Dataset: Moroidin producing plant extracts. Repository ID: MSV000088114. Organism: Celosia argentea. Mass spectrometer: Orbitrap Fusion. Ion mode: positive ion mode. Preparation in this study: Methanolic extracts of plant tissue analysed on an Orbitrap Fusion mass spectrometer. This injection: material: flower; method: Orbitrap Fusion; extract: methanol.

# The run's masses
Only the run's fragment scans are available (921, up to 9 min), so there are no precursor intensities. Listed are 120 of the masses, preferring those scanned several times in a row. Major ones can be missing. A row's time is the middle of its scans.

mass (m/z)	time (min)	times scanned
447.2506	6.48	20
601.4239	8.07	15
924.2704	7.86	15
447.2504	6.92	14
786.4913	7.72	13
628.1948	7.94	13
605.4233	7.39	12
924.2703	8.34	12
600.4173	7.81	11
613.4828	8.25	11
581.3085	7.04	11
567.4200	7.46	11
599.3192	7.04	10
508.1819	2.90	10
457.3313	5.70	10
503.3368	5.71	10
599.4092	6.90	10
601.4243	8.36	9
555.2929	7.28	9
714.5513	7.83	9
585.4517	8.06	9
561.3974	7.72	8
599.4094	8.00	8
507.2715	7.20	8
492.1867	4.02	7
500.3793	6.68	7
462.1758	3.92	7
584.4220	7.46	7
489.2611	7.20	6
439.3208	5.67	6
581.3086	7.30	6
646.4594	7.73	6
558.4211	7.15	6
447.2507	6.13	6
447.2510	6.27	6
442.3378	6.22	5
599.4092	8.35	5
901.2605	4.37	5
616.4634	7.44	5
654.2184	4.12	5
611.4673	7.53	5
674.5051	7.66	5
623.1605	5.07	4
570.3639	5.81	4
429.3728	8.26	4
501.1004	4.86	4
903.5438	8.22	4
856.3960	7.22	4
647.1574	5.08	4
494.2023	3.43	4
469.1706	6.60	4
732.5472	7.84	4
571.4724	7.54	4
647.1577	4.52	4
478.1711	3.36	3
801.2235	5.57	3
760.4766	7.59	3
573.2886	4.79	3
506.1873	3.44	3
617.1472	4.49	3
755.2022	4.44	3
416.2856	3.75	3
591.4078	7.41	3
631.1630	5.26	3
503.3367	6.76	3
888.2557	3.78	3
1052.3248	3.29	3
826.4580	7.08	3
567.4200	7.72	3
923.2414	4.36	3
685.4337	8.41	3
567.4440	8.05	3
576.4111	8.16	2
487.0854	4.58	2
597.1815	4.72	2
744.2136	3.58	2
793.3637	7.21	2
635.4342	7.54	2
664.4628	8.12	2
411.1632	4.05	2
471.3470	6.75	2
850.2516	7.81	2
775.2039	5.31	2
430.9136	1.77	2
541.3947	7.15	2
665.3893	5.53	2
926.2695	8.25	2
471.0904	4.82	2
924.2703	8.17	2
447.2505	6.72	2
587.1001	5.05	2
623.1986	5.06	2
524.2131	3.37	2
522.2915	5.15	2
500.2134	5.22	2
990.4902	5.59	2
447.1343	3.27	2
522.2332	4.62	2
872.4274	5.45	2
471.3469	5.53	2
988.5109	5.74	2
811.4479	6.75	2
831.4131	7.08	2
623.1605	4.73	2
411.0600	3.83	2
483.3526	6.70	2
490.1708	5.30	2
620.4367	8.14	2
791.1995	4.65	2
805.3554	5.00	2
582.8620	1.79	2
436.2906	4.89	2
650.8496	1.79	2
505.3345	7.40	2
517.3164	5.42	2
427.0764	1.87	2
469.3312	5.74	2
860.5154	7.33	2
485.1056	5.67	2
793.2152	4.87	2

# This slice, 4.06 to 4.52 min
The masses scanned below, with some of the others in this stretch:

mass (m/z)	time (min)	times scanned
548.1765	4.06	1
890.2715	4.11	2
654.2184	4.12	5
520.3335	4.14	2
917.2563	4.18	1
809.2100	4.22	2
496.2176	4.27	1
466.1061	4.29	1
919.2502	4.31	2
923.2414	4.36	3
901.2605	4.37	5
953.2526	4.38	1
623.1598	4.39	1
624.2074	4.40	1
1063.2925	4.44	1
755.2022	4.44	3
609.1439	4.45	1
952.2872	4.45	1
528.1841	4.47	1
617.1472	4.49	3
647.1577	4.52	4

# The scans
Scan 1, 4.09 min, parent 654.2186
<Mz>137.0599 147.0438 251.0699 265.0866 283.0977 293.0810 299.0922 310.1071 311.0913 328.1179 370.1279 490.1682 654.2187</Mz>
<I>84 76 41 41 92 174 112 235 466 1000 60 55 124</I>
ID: Best ion formula, uncertain: C33H36NO13+. Estimated probability 0.51.
Peaks: m/z 654.2187 precursor; m/z 370.1279 C20H20NO6+; m/z 328.1179 C18H18NO5+; m/z 311.0913 C18H15O5+; m/z 310.1071 C18H16NO4+; m/z 299.0922 C17H15O5+; m/z 293.0810 C18H13O4+; m/z 283.0977 C17H15O4+; m/z 265.0866 C17H13O3+; m/z 251.0699 C16H11O3+; m/z 147.0438 C9H7O2+; m/z 137.0599 C8H9O2+

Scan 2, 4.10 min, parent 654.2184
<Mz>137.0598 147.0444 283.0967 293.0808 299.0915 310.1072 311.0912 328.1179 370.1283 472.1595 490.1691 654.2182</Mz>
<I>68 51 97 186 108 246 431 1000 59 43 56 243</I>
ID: Best ion formula, uncertain: C33H36NO13+. Estimated probability 0.51.
Peaks: m/z 654.2182 precursor; m/z 472.1595 C24H26NO9+; m/z 370.1283 C20H20NO6+; m/z 328.1179 C18H18NO5+; m/z 311.0912 C18H15O5+; m/z 310.1072 C18H16NO4+; m/z 299.0915 C17H15O5+; m/z 293.0808 C18H13O4+; m/z 283.0967 C17H15O4+; m/z 147.0444 C9H7O2+; m/z 137.0598 C8H9O2+

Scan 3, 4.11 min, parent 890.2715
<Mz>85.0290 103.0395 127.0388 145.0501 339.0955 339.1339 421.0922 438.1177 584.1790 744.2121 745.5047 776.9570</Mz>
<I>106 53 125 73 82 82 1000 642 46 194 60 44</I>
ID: Small ions: 145.0501 C6H9O4+, 127.0388 C6H7O3+, 103.0395 C4H7O3+, 85.0290 C4H5O2+.

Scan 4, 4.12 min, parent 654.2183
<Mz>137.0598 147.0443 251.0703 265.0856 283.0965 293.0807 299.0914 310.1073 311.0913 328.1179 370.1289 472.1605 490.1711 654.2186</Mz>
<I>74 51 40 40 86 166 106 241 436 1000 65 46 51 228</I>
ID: Best ion formula, uncertain: C33H36NO13+. Estimated probability 0.51.
Peaks: m/z 654.2186 precursor; m/z 490.1711 C24H28NO10+; m/z 472.1605 C24H26NO9+; m/z 370.1289 C20H20NO6+; m/z 328.1179 C18H18NO5+; m/z 311.0913 C18H15O5+; m/z 310.1073 C18H16NO4+; m/z 299.0914 C17H15O5+; m/z 293.0807 C18H13O4+; m/z 283.0965 C17H15O4+; m/z 265.0856 C17H13O3+; m/z 251.0703 C16H11O3+; m/z 147.0443 C9H7O2+; m/z 137.0598 C8H9O2+

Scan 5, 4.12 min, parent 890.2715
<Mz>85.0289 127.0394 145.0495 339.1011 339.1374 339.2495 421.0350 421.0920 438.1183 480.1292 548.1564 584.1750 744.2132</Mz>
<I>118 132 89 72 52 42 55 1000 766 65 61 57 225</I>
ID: Precursor loses C6H10O4 to 744.2132. Small ions: 145.0495 C6H9O4+, 127.0394 C6H7O3+, 85.0289 C4H5O2+.

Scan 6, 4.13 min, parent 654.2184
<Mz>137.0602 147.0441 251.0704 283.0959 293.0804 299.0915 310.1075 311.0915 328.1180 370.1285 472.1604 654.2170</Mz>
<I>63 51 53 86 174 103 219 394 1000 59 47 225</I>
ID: Best ion formula, uncertain: C33H36NO13+. Estimated probability 0.51.
Peaks: m/z 654.2170 precursor; m/z 472.1604 C24H26NO9+; m/z 370.1285 C20H20NO6+; m/z 328.1180 C18H18NO5+; m/z 311.0915 C18H15O5+; m/z 310.1075 C18H16NO4+; m/z 299.0915 C17H15O5+; m/z 293.0804 C18H13O4+; m/z 283.0959 C17H15O4+; m/z 251.0704 C16H11O3+; m/z 147.0441 C9H7O2+; m/z 137.0602 C8H9O2+

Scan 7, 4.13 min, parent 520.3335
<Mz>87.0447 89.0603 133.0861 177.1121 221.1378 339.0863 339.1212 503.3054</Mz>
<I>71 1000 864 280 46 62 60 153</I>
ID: Level 2: undecaethylene glycol | C22H46O12 | [M+NH4]+ | O(CCO)CCOCCOCCOCCOCCOCCOCCOCCOCCOCCO. Belongs to Organooxygen compounds.
Peaks: m/z 503.3054 C22H47O12+ (loss of NH3); m/z 221.1378 C10H21O5+ from *CCOCCOCCOCCOCCO; m/z 177.1121 C8H17O4+ from *CCOCCOCCOCCO; m/z 133.0861 C6H13O3+ from *CCOCCOCCO; m/z 89.0603 C4H9O2+ from *CCOCCO; m/z 87.0447 C4H7O2+

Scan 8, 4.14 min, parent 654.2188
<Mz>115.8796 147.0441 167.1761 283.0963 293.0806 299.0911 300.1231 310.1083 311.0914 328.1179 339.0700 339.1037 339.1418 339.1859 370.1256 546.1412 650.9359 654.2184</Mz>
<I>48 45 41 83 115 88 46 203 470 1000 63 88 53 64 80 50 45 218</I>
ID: Best ion formula, uncertain: C33H36NO13+. Estimated probability 0.51.
Peaks: m/z 654.2184 precursor; m/z 328.1179 C18H18NO5+; m/z 311.0914 C18H15O5+; m/z 310.1083 C18H16NO4+; m/z 300.1231 C17H18NO4+; m/z 299.0911 C17H15O5+; m/z 293.0806 C18H13O4+; m/z 283.0963 C17H15O4+; m/z 147.0441 C9H7O2+

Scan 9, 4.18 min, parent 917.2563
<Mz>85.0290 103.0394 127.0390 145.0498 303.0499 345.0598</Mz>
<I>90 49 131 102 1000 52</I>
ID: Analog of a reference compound (CC1OC(OCC2OC(Oc3c(-c4ccc(O)c(O)c4)oc4cc(O)cc(O)c4c3=O)C(OC3OC(C)C(O)C(OC4OC(CO)C(O)C(O)C4O)C3O)C(O)C2O)C(O)C(O)C1O); mass difference -2.0157, -H2. Likely C39H48O25, observed as [M+H]+. The link is tentative.
Peaks: m/z 303.0499 C15H11O7+; m/z 145.0498 C6H9O4+; m/z 127.0390 C6H7O3+; m/z 85.0290 C4H5O2+

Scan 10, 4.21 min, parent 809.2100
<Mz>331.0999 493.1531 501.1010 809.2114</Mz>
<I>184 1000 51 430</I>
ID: C34H42NaO21+; most likely C34H42O21 as [M+Na]+. No structure assigned. Estimated probability 0.98. Class: Flavonoids.
Candidates for C34H42O21 [M+Na]+, with the chance of each: COc1cc(-c2oc3cc(O)cc(O)c3c(=O)c2OC2OC(CO)C(O)C(O)C2OC2OC(COC3OC(C)C(O)C(O)C3O)C(O)C(O)C2O)ccc1O (in silico) (15%); COc1cc(-c2oc3cc(O)cc(O)c3c(=O)c2OC2OC(COC3OC(C)C(O)C(OC4OC(CO)C(O)C(O)C4O)C3O)C(O)C(O)C2O)ccc1O (5%); COc1cc(-c2oc3cc(O)cc(O)c3c(=O)c2OC2OC(CO)C(O)C(O)C2OC2OC(C)C(O)C(O)C2OC2OC(CO)C(O)C(O)C2O)ccc1O (4%); Isorhamnetin 3-(4Rha-galactosylrobinobioside), COc1cc(-c2oc3cc(O)cc(O)c3c(=O)c2OC2OC(COC3OC(C)C(OC4OC(CO)C(O)C(O)C4O)C(O)C3O)C(O)C(O)C2O)ccc1O (3%); other (73%)
Peaks: m/z 809.2114 precursor; m/z 501.1010 C22H22NaO12+; m/z 493.1531 C18H30NaO14+; m/z 331.0999 C12H20NaO9+

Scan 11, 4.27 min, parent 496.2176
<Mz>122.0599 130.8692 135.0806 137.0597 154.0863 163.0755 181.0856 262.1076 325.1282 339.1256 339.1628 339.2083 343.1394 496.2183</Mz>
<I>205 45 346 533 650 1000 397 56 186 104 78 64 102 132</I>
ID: Best ion formula, uncertain: C24H34NO10+. Estimated probability 0.84.
Peaks: m/z 496.2183 precursor; m/z 343.1394 C16H23O8+; m/z 325.1282 C16H21O7+; m/z 262.1076 C14H16NO4+; m/z 181.0856 C10H13O3+; m/z 163.0755 C10H11O2+; m/z 154.0863 C8H12NO2+; m/z 137.0597 C8H9O2+; m/z 135.0806 C9H11O+

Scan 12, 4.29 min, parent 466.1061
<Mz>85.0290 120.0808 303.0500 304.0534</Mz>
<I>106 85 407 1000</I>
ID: Precursor loses C6H10O5 to 304.0534. Small ions: 120.0808 C8H10N+, 85.0290 C4H5O2+. Ranked ion formulas (unconfirmed): C17H21N3NaO11+ 0.22.

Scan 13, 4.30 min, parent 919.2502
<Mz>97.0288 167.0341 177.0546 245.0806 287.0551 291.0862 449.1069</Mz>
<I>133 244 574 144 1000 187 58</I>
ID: Ion formula C42H47O23+; adduct and structure open. Estimated probability 1.00. Class: Flavonoids.
Peaks: m/z 449.1069 C21H21O11+; m/z 291.0862 C15H15O6+; m/z 287.0551 C15H11O6+; m/z 245.0806 C14H13O4+; m/z 177.0546 C10H9O3+; m/z 167.0341 C8H7O4+; m/z 97.0288 C5H5O2+

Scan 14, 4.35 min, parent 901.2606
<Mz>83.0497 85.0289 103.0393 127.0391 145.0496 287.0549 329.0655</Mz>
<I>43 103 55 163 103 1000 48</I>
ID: Ion formula C39H49O24+; adduct and structure open. Estimated probability 0.99.
Peaks: m/z 329.0655 C17H13O7+; m/z 287.0549 C15H11O6+; m/z 145.0496 C6H9O4+; m/z 127.0391 C6H7O3+; m/z 103.0393 C4H7O3+; m/z 85.0289 C4H5O2+; m/z 83.0497 C5H7O+

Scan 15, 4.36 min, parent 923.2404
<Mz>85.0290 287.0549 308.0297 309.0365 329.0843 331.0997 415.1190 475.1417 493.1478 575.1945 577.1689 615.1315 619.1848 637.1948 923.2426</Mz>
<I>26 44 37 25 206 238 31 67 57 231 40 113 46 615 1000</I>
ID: C39H48NaO24+; most likely C39H48O24 as [M+Na]+. No structure assigned. Estimated probability 0.97.
Peaks: m/z 923.2426 precursor; m/z 637.1948 C24H38NaO18+; m/z 619.1848 C24H36NaO17+; m/z 615.1315 C27H28NaO15+; m/z 577.1689 C29H30NaO11+; m/z 575.1945 C23H36NaO15+; m/z 493.1478 C25H26NaO9+; m/z 475.1417 C18H28NaO13+; m/z 415.1190 C25H19O6+; m/z 331.0997 C12H20NaO9+; m/z 329.0843 C12H18NaO9+; m/z 309.0365 C15H10NaO6+; m/z 287.0549 C15H11O6+; m/z 85.0290 C4H5O2+

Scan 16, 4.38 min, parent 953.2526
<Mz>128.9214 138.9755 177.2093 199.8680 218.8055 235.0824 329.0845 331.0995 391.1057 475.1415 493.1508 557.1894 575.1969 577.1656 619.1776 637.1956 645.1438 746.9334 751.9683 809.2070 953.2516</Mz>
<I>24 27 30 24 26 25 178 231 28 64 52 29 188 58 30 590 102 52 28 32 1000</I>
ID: Best ion formula, uncertain: C40H50NaO25+. Estimated probability 0.61.
Peaks: m/z 953.2516 precursor; m/z 637.1956 C24H38NaO18+; m/z 619.1776 C31H32NaO12+; m/z 493.1508 C27H25O9+; m/z 475.1415 C18H28NaO13+; m/z 331.0995 C12H20NaO9+; m/z 329.0845 C12H18NaO9+; m/z 235.0824 C9H15O7+

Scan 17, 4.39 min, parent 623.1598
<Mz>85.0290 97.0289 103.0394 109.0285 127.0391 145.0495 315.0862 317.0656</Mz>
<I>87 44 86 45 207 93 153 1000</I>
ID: Tentatively COc1cc(-c2oc3cc(O)cc(O)c3c(=O)c2OC2OC(COC(=O)CC(C)(O)CC(=O)O)C(O)C(O)C2O)ccc1O or a related isomer (C28H30O16, [M+H]+). Estimated probability 0.52.
Peaks: m/z 317.0656 C16H13O7+; m/z 315.0862 C17H15O6+; m/z 145.0495 C6H9O4+; m/z 127.0391 C6H7O3+; m/z 109.0285 C6H5O2+; m/z 103.0394 C4H7O3+; m/z 97.0289 C5H5O2+; m/z 85.0290 C4H5O2+

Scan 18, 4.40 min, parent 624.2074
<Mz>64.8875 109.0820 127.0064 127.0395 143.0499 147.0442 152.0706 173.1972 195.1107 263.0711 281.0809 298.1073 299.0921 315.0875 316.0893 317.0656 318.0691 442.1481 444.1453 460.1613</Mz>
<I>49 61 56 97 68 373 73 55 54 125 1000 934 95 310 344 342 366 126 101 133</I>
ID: Precursor loses C6H12O6 to 444.1453. Small ions: 152.0706 C8H10NO2+, 127.0395 C6H7O3+.

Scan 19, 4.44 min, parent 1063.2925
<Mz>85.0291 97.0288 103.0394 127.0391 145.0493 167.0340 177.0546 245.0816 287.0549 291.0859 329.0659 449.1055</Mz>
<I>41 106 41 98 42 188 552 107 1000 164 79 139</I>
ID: Best ion formula, uncertain: C48H55O27+. Estimated probability 0.77. Class: Flavonoids.
Peaks: m/z 329.0659 C17H13O7+; m/z 291.0859 C15H15O6+; m/z 287.0549 C15H11O6+; m/z 245.0816 C14H13O4+; m/z 177.0546 C10H9O3+; m/z 167.0340 C8H7O4+; m/z 145.0493 C6H9O4+; m/z 127.0391 C6H7O3+; m/z 103.0394 C4H7O3+; m/z 97.0288 C5H5O2+; m/z 85.0291 C4H5O2+

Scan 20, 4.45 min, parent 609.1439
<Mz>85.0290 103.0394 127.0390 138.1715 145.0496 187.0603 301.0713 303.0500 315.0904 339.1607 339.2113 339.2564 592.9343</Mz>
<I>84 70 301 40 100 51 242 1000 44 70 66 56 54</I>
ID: Tentatively CC(O)(CC(=O)O)CC(=O)OCC1OC(Oc2c(-c3ccc(O)c(O)c3)oc3cc(O)cc(O)c3c2=O)C(O)C(O)C1O or a related isomer (C27H28O16, [M+H]+). Estimated probability 0.52.
Candidates for C27H28O16 [M+H]+, with the chance of each: CC(O)(CC(=O)O)CC(=O)OCC1OC(Oc2c(-c3ccc(O)c(O)c3)oc3cc(O)cc(O)c3c2=O)C(O)C(O)C1O (34%); other (66%)
Peaks: m/z 303.0500 C15H11O7+; m/z 301.0713 C16H13O6+; m/z 187.0603 C8H11O5+; m/z 145.0496 C6H9O4+; m/z 127.0390 C6H7O3+; m/z 103.0394 C4H7O3+; m/z 85.0290 C4H5O2+

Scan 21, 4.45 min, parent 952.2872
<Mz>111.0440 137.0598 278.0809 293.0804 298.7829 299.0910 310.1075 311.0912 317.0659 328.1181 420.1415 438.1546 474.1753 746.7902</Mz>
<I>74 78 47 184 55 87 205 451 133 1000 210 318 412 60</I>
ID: Small ions: 137.0598 C8H9O2+, 111.0440 C6H7O2+.

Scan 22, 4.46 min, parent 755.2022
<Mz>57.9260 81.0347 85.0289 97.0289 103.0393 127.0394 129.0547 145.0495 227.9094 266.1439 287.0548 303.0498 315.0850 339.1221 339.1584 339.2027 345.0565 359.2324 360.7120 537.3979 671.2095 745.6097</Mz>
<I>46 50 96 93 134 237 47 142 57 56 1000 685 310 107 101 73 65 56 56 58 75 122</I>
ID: Tentatively CC(O)(CC(=O)O)CC(=O)OCC1OC(Oc2c(-c3ccc(O)cc3)oc3cc(OC4OC(CO)C(O)C(O)C4O)cc(O)c3c2=O)C(O)C(O)C1O or a related isomer (C33H38O20, [M+H]+). Estimated probability 0.68.
Peaks: m/z 339.1584 C21H23O4+; m/z 339.1221 C20H19O5+; m/z 303.0498 C15H11O7+; m/z 287.0548 C15H11O6+; m/z 145.0495 C6H9O4+; m/z 129.0547 C6H9O3+; m/z 127.0394 C6H7O3+; m/z 103.0393 C4H7O3+; m/z 97.0289 C5H5O2+; m/z 85.0289 C4H5O2+

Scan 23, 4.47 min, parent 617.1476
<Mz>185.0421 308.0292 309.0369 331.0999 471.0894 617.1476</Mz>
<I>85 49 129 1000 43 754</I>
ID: Likely kaempferol-3-O-rutinoside, CC1OC(OCC2OC(Oc3c(-c4ccc(O)cc4)oc4cc(O)cc(O)c4c3=O)C(O)C(O)C2O)C(O)C(O)C1O or a close isomer (C27H30O15, [M+Na]+). Estimated probability 0.83. Class: Flavonoids.
Peaks: m/z 617.1476 precursor; m/z 471.0894 C21H20NaO11+; m/z 331.0999 C12H20NaO9+; m/z 309.0369 C15H10NaO6+; m/z 185.0421 C6H10NaO5+

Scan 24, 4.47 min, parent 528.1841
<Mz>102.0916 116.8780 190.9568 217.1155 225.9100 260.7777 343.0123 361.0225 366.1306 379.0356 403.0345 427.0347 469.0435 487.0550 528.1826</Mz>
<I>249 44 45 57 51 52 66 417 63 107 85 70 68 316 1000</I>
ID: Precursor loses C6H10O5 to 366.1306. Small ions: 102.0916 C5H12NO+.

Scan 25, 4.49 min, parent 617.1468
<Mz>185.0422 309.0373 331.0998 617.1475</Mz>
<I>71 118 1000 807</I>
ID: Likely kaempferol-3-O-rutinoside, CC1OC(OCC2OC(Oc3c(-c4ccc(O)cc4)oc4cc(O)cc(O)c4c3=O)C(O)C(O)C2O)C(O)C(O)C1O or a close isomer (C27H30O15, [M+Na]+). Estimated probability 0.83. Class: Flavonoids.
Peaks: m/z 617.1475 precursor; m/z 331.0998 C12H20NaO9+; m/z 309.0373 C15H10NaO6+; m/z 185.0422 C6H10NaO5+

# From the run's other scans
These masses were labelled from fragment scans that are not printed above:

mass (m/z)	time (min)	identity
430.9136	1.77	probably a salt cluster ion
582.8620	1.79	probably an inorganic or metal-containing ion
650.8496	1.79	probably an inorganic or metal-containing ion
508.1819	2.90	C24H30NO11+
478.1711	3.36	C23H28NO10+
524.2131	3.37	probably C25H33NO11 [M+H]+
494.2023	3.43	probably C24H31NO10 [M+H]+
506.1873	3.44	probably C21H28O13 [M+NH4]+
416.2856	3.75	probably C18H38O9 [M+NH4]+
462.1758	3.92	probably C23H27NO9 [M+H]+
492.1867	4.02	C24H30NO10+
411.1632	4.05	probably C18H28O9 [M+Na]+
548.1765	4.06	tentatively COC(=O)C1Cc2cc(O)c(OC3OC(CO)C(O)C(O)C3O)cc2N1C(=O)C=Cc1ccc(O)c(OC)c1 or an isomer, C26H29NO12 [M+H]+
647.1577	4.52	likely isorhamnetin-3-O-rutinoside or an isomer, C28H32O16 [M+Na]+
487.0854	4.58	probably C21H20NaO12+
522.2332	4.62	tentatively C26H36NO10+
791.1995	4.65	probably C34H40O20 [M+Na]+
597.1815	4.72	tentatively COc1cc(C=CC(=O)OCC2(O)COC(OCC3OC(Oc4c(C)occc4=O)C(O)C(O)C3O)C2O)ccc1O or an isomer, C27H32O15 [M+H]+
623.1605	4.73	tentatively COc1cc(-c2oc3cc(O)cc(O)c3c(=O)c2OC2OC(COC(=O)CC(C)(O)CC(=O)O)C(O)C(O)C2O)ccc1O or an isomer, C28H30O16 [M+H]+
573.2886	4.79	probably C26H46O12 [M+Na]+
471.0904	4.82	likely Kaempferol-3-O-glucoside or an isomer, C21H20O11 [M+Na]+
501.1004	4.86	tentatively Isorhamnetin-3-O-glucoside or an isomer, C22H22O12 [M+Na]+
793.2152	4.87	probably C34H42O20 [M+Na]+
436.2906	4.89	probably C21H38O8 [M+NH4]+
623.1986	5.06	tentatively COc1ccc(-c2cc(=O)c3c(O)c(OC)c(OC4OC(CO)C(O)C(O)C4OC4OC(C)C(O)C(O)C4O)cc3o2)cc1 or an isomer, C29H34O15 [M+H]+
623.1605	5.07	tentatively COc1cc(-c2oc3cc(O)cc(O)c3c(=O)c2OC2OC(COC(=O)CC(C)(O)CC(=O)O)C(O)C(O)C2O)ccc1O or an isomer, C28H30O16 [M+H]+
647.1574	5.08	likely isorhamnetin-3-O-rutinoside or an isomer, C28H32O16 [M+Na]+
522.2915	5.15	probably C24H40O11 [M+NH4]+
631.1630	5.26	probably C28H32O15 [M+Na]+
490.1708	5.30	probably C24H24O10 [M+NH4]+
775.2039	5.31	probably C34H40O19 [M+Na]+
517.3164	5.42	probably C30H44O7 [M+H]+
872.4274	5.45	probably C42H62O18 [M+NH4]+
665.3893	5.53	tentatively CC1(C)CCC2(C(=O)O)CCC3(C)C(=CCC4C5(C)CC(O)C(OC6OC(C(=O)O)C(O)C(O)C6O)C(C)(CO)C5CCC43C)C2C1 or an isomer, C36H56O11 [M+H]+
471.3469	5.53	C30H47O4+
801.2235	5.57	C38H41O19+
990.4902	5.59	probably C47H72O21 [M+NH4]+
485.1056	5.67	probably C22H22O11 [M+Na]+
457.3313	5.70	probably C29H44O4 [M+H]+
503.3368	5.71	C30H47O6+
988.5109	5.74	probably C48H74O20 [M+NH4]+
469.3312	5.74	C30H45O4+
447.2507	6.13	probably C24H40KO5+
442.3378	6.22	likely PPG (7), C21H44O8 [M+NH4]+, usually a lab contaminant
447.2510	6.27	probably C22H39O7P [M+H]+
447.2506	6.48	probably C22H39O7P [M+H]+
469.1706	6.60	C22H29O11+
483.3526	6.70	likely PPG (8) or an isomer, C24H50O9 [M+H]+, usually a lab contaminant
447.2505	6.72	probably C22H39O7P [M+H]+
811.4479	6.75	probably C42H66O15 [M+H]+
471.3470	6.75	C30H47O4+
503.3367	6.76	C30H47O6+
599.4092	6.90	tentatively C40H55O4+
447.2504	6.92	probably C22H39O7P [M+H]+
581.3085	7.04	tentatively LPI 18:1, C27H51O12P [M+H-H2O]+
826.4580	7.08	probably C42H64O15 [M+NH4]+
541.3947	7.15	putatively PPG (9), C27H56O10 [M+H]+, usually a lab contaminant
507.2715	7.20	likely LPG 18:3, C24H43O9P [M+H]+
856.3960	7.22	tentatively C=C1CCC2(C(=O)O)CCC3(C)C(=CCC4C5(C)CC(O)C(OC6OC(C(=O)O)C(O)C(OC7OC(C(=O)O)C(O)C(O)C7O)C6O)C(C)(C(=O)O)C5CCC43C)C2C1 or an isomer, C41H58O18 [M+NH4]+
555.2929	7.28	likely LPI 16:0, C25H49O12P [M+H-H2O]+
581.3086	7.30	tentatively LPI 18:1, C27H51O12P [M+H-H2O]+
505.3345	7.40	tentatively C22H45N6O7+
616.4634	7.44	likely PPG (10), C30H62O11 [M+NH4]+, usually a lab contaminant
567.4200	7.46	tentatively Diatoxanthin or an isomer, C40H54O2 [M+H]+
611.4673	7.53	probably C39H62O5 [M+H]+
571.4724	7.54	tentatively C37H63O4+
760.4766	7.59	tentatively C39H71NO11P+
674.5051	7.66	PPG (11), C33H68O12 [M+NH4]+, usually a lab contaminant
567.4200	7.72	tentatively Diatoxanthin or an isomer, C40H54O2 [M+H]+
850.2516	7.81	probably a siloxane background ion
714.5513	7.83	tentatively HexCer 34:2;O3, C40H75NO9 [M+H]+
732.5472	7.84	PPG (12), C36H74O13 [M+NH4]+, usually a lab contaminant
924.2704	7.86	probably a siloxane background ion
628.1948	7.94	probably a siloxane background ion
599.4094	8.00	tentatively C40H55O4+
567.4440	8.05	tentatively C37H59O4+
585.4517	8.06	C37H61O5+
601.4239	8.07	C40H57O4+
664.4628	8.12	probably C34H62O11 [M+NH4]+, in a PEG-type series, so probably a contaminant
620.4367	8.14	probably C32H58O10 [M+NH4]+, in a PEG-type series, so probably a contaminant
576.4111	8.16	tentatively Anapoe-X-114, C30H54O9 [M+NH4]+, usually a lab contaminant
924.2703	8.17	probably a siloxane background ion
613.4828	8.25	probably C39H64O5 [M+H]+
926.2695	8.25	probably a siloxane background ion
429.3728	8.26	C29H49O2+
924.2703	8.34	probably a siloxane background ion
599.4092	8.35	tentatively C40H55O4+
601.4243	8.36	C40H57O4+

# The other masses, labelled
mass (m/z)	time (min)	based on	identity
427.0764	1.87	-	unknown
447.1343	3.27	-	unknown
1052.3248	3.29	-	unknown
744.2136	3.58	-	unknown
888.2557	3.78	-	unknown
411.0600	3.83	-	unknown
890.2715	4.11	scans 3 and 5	unknown
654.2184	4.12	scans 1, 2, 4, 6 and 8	tentatively C33H36NO13+
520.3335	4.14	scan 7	putatively undecaethylene glycol, C22H46O12 [M+NH4]+, usually a lab contaminant
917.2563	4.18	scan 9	probably C39H48O25 [M+H]+
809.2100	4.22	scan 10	probably C34H42O21 [M+Na]+
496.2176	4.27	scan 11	tentatively C24H34NO10+
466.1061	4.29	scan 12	unknown
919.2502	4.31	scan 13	C42H47O23+
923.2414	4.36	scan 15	probably C39H48O24 [M+Na]+
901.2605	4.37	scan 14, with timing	probably [M+H]+ of the molecule that gives 923.2414 (C39H48O24)
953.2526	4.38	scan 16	tentatively C40H50NaO25+
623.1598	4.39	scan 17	tentatively COc1cc(-c2oc3cc(O)cc(O)c3c(=O)c2OC2OC(COC(=O)CC(C)(O)CC(=O)O)C(O)C(O)C2O)ccc1O or an isomer, C28H30O16 [M+H]+
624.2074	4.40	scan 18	unknown
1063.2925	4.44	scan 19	tentatively C48H55O27+
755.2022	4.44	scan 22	tentatively CC(O)(CC(=O)O)CC(=O)OCC1OC(Oc2c(-c3ccc(O)cc3)oc3cc(OC4OC(CO)C(O)C(O)C4O)cc(O)c3c2=O)C(O)C(O)C1O or an isomer, C33H38O20 [M+H]+
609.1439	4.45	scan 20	tentatively CC(O)(CC(=O)O)CC(=O)OCC1OC(Oc2c(-c3ccc(O)c(O)c3)oc3cc(O)cc(O)c3c2=O)C(O)C(O)C1O or an isomer, C27H28O16 [M+H]+
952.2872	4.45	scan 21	unknown
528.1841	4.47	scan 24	unknown
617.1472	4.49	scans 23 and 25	likely kaempferol-3-O-rutinoside or an isomer, C27H30O15 [M+Na]+
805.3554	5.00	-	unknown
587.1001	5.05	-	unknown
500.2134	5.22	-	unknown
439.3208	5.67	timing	probably [M+H-H2O]+ of the molecule that gives 457.3313 (C29H44O4)
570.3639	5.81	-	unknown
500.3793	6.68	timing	probably [M+NH4]+ of the molecule that gives 483.3526 (likely PPG (8) or an isomer), usually a lab contaminant
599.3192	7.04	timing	probably [M+H]+ of the molecule that gives 581.3085 (tentatively LPI 18:1)
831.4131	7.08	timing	probably [M+Na]+ of the molecule that gives 826.4580 (C42H64O15)
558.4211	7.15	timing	probably [M+NH4]+ of the molecule that gives 541.3947 (putatively PPG (9)), usually a lab contaminant
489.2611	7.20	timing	probably [M+H-H2O]+ of the molecule that gives 507.2715 (likely LPG 18:3)
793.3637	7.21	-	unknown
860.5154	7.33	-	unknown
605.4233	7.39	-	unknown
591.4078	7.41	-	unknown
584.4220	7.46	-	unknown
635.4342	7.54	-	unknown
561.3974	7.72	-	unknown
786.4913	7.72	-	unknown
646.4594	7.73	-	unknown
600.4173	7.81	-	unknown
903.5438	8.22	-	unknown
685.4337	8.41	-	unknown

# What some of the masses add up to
- At 4.36 min, 2 masses probably come from one molecule, C39H48O24: 923.2414 [M+Na]+ and 901.2605 [M+H]+.
- At 5.70 min, 2 masses probably come from one molecule, C29H44O4: 457.3313 [M+H]+ and 439.3208 [M+H-H2O]+.
- At 6.70 min, 2 masses probably come from one molecule, likely PPG (8) or an isomer (C24H50O9), usually a lab contaminant: 483.3526 [M+H]+ and 500.3793 [M+NH4]+.
- At 7.04 min, 2 masses probably come from one molecule, tentatively LPI 18:1 (C27H51O12P): 581.3085 [M+H-H2O]+ and 599.3192 [M+H]+.
- At 7.08 min, 2 masses probably come from one molecule, C42H64O15: 826.4580 [M+NH4]+ and 831.4131 [M+Na]+.
- At 7.15 min, 2 masses probably come from one molecule, putatively PPG (9) (C27H56O10), usually a lab contaminant: 541.3947 [M+H]+ and 558.4211 [M+NH4]+.
- At 7.20 min, 2 masses probably come from one molecule, likely LPG 18:3 (C24H43O9P): 507.2715 [M+H]+ and 489.2611 [M+H-H2O]+.